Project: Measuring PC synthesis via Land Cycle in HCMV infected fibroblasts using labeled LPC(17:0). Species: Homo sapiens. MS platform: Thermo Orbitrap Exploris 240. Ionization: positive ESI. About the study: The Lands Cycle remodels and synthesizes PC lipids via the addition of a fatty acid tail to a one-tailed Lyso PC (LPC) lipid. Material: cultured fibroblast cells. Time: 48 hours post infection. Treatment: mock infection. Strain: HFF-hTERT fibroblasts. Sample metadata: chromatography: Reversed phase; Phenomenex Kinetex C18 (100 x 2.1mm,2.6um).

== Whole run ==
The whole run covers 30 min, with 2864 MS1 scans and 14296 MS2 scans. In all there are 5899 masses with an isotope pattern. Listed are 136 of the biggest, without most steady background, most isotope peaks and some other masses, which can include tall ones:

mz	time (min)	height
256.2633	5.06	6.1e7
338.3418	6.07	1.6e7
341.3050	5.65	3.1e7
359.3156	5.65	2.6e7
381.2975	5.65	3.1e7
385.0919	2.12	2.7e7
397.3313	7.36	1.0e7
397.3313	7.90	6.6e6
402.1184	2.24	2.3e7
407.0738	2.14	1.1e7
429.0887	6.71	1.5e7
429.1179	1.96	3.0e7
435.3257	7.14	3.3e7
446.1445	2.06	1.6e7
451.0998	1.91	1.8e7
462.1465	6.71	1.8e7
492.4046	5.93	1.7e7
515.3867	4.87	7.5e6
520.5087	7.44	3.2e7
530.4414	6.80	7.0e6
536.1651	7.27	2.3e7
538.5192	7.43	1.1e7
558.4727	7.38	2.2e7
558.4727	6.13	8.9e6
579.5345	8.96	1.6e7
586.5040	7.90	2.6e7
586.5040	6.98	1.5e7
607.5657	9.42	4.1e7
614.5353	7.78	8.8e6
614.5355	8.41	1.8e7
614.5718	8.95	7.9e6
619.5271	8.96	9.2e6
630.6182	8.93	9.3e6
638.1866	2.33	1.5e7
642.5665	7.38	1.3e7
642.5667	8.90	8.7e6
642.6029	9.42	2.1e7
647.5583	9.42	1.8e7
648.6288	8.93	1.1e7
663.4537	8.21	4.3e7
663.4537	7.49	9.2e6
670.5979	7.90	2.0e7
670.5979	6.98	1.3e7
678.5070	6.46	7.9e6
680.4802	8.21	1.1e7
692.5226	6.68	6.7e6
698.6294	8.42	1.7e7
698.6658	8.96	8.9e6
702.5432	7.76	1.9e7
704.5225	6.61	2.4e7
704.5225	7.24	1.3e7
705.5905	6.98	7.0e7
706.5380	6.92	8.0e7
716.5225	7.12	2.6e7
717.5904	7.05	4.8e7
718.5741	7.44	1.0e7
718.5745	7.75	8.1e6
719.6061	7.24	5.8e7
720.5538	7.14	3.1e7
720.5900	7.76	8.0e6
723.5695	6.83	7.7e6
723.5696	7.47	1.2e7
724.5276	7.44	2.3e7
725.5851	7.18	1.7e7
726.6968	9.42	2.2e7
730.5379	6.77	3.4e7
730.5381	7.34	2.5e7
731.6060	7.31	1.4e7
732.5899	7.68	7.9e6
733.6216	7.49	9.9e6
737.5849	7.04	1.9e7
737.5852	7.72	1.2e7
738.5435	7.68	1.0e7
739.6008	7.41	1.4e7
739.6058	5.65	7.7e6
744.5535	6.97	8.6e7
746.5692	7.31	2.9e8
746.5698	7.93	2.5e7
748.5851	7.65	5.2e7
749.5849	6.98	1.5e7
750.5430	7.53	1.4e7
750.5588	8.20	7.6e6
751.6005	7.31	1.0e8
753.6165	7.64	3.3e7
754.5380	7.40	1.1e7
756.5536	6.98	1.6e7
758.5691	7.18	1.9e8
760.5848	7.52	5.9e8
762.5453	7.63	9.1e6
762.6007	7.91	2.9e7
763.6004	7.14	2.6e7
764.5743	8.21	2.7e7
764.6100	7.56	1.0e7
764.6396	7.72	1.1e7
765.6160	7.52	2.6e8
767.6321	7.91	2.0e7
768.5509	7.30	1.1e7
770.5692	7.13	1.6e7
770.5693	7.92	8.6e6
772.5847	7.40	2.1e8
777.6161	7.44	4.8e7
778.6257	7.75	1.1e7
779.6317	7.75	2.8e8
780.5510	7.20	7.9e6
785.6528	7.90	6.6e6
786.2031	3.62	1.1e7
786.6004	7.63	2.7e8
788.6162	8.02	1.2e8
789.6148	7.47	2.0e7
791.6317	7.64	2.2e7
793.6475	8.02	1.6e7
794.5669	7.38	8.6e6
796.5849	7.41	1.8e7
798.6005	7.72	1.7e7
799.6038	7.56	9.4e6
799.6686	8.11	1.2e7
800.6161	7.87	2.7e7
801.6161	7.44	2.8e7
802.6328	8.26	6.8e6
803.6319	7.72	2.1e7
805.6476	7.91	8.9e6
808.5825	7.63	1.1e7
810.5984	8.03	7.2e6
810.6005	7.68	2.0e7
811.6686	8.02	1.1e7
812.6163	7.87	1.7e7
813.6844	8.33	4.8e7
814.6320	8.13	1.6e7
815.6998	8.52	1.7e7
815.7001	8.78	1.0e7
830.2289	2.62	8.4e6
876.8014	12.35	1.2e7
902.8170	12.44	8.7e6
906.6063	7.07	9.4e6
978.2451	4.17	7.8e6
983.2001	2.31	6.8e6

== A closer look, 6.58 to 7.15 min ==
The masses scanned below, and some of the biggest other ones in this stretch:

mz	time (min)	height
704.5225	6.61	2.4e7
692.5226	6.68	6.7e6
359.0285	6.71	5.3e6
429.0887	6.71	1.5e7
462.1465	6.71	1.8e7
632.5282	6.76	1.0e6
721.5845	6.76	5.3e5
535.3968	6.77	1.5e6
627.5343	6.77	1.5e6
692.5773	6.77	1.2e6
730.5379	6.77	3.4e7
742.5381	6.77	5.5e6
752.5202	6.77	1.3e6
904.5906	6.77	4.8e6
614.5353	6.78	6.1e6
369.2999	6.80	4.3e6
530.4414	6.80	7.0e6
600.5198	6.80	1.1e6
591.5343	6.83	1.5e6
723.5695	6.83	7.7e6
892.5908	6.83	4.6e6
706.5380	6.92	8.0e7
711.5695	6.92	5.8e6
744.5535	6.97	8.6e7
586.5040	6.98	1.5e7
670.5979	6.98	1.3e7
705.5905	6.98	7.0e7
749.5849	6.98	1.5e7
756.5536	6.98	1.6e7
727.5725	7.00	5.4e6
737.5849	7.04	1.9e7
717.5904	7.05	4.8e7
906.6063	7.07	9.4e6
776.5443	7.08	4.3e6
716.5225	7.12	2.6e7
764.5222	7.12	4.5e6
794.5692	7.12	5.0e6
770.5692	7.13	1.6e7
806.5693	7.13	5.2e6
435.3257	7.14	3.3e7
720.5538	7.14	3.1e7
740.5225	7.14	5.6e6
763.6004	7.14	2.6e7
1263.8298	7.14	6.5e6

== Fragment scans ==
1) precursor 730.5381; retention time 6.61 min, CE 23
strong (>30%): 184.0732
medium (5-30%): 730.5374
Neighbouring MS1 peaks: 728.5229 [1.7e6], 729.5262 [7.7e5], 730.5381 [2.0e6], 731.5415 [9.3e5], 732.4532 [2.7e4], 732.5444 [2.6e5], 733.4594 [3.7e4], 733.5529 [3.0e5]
Ion C40H77NO8P+, likely [M+H]+ of C40H76NO8P; structure open. Class: Glycerophospholipids.
Peaks: 184.0732 C5H15NO4P+; 730.5374 C40H77NO8P+ precursor

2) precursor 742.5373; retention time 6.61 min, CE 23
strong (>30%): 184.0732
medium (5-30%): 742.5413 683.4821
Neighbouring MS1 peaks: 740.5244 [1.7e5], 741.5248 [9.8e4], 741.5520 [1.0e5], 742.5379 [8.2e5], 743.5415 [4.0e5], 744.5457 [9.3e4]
Best ion formula, uncertain: C41H77NO8P+.
Peaks: 184.0732 C5H15NO4P+; 742.5413 C41H77NO8P+ precursor

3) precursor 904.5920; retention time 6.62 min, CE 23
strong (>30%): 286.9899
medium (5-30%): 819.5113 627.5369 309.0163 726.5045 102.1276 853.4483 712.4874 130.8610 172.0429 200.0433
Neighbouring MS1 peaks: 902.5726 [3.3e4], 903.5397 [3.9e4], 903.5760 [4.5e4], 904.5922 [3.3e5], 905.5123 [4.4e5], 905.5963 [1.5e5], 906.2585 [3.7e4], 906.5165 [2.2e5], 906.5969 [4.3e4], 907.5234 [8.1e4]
Ion C47H87NO13P+, likely [M+NH4]+ of C47H83O13P; structure open. Class: Glycerophospholipids.
Peaks: 309.0163 C13H10O7P+; 627.5369 C44H69NO+•

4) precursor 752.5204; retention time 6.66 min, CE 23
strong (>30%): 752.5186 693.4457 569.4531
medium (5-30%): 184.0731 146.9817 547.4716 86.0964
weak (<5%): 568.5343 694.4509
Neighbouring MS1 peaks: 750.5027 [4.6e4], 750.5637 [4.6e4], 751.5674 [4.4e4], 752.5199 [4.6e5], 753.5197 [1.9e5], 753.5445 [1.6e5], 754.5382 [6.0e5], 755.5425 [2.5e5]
Appears at about the same time as scan 1, and together they fit one molecule, C40H76NO8P, as [M+H]+ there and [M+Na]+ here. That would make the ion C40H76NNaO8P+.
Peaks: 86.0964 C5H12N+; 146.9817 C2H5NaO4P+; 547.4716 C35H63O4+; 693.4457 C37H67NaO8P+ (C3H9N lost); 752.5186 C40H76NNaO8P+ precursor

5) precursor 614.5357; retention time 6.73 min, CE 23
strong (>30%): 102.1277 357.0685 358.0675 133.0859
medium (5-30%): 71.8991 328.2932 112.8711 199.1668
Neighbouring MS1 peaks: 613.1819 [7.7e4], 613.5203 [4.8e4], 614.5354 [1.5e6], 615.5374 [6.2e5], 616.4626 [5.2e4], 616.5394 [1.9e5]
The ion is C36H72NO6+. A better scan would help confirm this.

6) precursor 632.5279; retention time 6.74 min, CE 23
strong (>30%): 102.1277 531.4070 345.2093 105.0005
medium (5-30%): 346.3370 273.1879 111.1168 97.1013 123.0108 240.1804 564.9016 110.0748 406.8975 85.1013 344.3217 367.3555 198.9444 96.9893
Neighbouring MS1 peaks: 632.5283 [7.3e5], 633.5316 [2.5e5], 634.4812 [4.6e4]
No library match. Tentative formulas, best first: C36H74NO5S+ 0.13.

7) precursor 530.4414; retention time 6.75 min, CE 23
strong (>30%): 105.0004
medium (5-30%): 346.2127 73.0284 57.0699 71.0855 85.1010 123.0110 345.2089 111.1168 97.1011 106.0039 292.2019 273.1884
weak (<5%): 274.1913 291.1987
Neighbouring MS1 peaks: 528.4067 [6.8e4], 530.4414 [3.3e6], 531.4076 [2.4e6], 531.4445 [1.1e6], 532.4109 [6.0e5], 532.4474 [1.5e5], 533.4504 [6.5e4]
The ion is C30H60NO6+. A better scan would help confirm this. Much of the strong signal is not assigned to this ion.

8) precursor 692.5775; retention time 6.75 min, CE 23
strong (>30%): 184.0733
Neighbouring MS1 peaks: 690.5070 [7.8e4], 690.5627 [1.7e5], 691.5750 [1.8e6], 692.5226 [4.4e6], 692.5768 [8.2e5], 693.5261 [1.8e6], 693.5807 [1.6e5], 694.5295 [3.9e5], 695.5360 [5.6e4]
Likely the lipid SM 33:0;O2 (C38H79N2O6P, [M+H]+). What was isolated is the M+1 isotope of that ion. The spectrum may be mixed.

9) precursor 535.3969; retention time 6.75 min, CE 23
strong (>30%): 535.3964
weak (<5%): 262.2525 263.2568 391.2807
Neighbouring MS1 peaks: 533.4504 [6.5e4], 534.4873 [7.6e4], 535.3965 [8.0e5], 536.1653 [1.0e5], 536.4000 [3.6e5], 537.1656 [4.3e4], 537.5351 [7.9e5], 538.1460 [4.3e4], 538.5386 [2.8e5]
Best ion formula, uncertain: C30H56NaO6+. Another ion of the same compound would help confirm this.

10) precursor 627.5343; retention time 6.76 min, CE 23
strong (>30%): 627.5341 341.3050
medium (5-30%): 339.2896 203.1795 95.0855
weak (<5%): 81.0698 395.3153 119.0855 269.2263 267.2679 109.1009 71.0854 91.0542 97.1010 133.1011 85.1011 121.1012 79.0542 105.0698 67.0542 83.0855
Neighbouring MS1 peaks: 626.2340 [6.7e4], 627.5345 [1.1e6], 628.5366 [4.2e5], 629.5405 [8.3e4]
Best ion formula, uncertain: C41H71O4+. Class: Glycerolipids.
Peaks: 67.0542 C5H7+; 71.0854 C5H11+; 79.0542 C6H7+; 81.0698 C6H9+; 83.0855 C6H11+; 85.1011 C6H13+; 91.0542 C7H7+; 95.0855 C7H11+; 97.1010 C7H13+; 105.0698 C8H9+; 109.1009 C8H13+; 119.0855 C9H11+; 121.1012 C9H13+; 133.1011 C10H13+; 203.1795 C15H23+; 267.2679 C18H35O+; 269.2263 C20H29+; 339.2896 C21H39O3+; 341.3050 C21H41O3+; 395.3153 C24H43O4+; 627.5341 C41H71O4+ precursor

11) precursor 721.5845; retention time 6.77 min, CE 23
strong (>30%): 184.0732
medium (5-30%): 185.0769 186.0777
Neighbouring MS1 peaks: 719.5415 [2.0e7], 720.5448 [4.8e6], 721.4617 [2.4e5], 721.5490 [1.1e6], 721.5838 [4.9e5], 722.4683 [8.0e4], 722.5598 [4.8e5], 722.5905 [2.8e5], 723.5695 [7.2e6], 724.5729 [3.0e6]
Ion C39H82N2O7P+, likely [M+H]+ of C39H81N2O7P; structure open. The spectrum may be mixed.
Peaks: 184.0732 C5H15NO4P+

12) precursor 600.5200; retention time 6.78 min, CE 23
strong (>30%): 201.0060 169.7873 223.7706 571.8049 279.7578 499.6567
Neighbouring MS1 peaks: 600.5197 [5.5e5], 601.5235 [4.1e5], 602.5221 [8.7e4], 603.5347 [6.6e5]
Reads as inorganic or metal-containing ion.

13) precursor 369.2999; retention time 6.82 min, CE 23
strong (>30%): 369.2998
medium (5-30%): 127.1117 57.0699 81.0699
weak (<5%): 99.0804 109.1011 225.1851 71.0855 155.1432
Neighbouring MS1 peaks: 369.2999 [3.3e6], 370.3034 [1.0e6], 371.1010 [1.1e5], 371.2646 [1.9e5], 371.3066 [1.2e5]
The ion is C22H41O4+. Class: Fatty Acyls.
Peaks: 57.0699 C4H9+; 71.0855 C5H11+; 81.0699 C6H9+; 99.0804 C6H11O+; 109.1011 C8H13+; 127.1117 C8H15O+; 155.1432 C10H19O+; 225.1851 C14H25O2+; 369.2998 C22H41O4+ precursor

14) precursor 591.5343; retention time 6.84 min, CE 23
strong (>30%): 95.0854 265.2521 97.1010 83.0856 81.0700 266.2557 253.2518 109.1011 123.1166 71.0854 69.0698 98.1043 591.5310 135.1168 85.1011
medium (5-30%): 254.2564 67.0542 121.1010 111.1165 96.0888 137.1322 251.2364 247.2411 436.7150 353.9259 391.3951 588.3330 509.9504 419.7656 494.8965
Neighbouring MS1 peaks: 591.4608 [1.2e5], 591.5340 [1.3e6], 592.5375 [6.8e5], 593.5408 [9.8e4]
The ion is C38H71O4+. Class: Glycerolipids.
Peaks: 67.0542 C5H7+; 69.0698 C5H9+; 71.0854 C5H11+; 81.0700 C6H9+; 83.0856 C6H11+; 85.1011 C6H13+; 95.0854 C7H11+; 97.1010 C7H13+; 109.1011 C8H13+; 111.1165 C8H15+; 121.1010 C9H13+; 123.1166 C9H15+; 135.1168 C10H15+; 137.1322 C10H17+; 247.2411 C18H31+; 251.2364 C17H31O+; 253.2518 C17H33O+; 265.2521 C18H33O+; 591.5310 C38H71O4+ precursor

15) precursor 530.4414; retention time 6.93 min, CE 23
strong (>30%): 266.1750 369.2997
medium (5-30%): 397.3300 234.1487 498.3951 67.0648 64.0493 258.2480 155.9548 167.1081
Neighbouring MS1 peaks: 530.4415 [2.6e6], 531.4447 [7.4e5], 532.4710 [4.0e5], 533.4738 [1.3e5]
The ion is C30H60NO6+.
Peaks: 234.1487 C14H20NO2+; 266.1750 C15H24NO3+; 369.2997 C22H41O4+; 397.3300 C24H45O4+

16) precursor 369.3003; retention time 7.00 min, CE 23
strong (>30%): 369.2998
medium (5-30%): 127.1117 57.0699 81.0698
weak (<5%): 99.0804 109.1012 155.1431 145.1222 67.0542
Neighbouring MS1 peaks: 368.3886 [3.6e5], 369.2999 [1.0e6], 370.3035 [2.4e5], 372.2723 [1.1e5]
Comes out with scan 15, which has this ion among its fragments, so it may be a piece formed before the scan. Going by this scan only: The ion is C22H41O4+. Class: Fatty Acyls.
Peaks: 57.0699 C4H9+; 67.0542 C5H7+; 81.0698 C6H9+; 99.0804 C6H11O+; 109.1012 C8H13+; 127.1117 C8H15O+; 145.1222 C8H17O2+; 155.1431 C10H19O+; 369.2998 C22H41O4+ precursor

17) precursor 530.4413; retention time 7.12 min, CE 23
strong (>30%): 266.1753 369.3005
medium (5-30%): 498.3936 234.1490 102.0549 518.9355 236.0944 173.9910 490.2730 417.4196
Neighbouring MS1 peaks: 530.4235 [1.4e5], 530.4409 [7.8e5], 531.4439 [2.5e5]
Best ion formula, uncertain: C30H60NO6+.
Peaks: 234.1490 C14H20NO2+; 266.1753 C15H24NO3+; 369.3005 C22H41O4+

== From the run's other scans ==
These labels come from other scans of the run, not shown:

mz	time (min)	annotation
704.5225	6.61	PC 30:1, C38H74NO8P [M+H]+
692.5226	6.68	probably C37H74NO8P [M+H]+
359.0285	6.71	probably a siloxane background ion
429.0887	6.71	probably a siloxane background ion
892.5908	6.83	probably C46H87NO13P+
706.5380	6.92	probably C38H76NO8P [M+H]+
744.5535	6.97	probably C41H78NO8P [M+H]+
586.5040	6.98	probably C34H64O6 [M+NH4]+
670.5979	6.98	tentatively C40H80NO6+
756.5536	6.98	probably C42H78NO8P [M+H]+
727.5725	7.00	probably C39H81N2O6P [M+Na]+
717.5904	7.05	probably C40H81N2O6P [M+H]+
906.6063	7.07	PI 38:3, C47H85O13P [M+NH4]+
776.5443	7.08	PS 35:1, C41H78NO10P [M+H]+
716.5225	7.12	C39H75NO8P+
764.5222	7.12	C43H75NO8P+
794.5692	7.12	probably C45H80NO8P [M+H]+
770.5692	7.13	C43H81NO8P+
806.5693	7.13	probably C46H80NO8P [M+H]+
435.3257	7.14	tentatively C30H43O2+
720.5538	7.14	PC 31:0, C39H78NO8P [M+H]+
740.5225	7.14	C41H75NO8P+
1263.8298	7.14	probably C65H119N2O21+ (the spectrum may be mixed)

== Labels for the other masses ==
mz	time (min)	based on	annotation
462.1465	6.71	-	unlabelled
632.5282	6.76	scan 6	unlabelled
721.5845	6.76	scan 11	probably C39H81N2O7P [M+H]+ (the spectrum may be mixed)
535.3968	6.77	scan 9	tentatively C30H56NaO6+
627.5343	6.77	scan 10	tentatively C41H71O4+
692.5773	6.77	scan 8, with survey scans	probably an isotope peak of 691.5748
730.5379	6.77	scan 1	probably C40H76NO8P [M+H]+
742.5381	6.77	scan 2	tentatively C41H77NO8P+
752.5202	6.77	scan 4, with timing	probably [M+Na]+ of the molecule that gives 730.5379 (C40H76NO8P)
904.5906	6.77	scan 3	probably C47H83O13P [M+NH4]+
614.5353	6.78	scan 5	probably C36H72NO6+
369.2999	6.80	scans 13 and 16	C22H41O4+
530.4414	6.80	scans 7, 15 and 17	probably C30H60NO6+ (the spectrum may be mixed)
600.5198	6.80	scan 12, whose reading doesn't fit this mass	unlabelled
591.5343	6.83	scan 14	C38H71O4+
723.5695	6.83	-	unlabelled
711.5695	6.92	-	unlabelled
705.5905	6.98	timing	probably [M+H]+ of the molecule that gives 727.5725 (C39H81N2O6P)
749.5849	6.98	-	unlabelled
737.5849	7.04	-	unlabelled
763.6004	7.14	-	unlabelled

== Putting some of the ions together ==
- At 6.77 min, 2 masses probably come from one molecule, C40H76NO8P: 730.5379 [M+H]+ and 752.5202 [M+Na]+.
- At 7.00 min, 2 masses probably come from one molecule, C39H81N2O6P: 727.5725 [M+Na]+ and 705.5905 [M+H]+.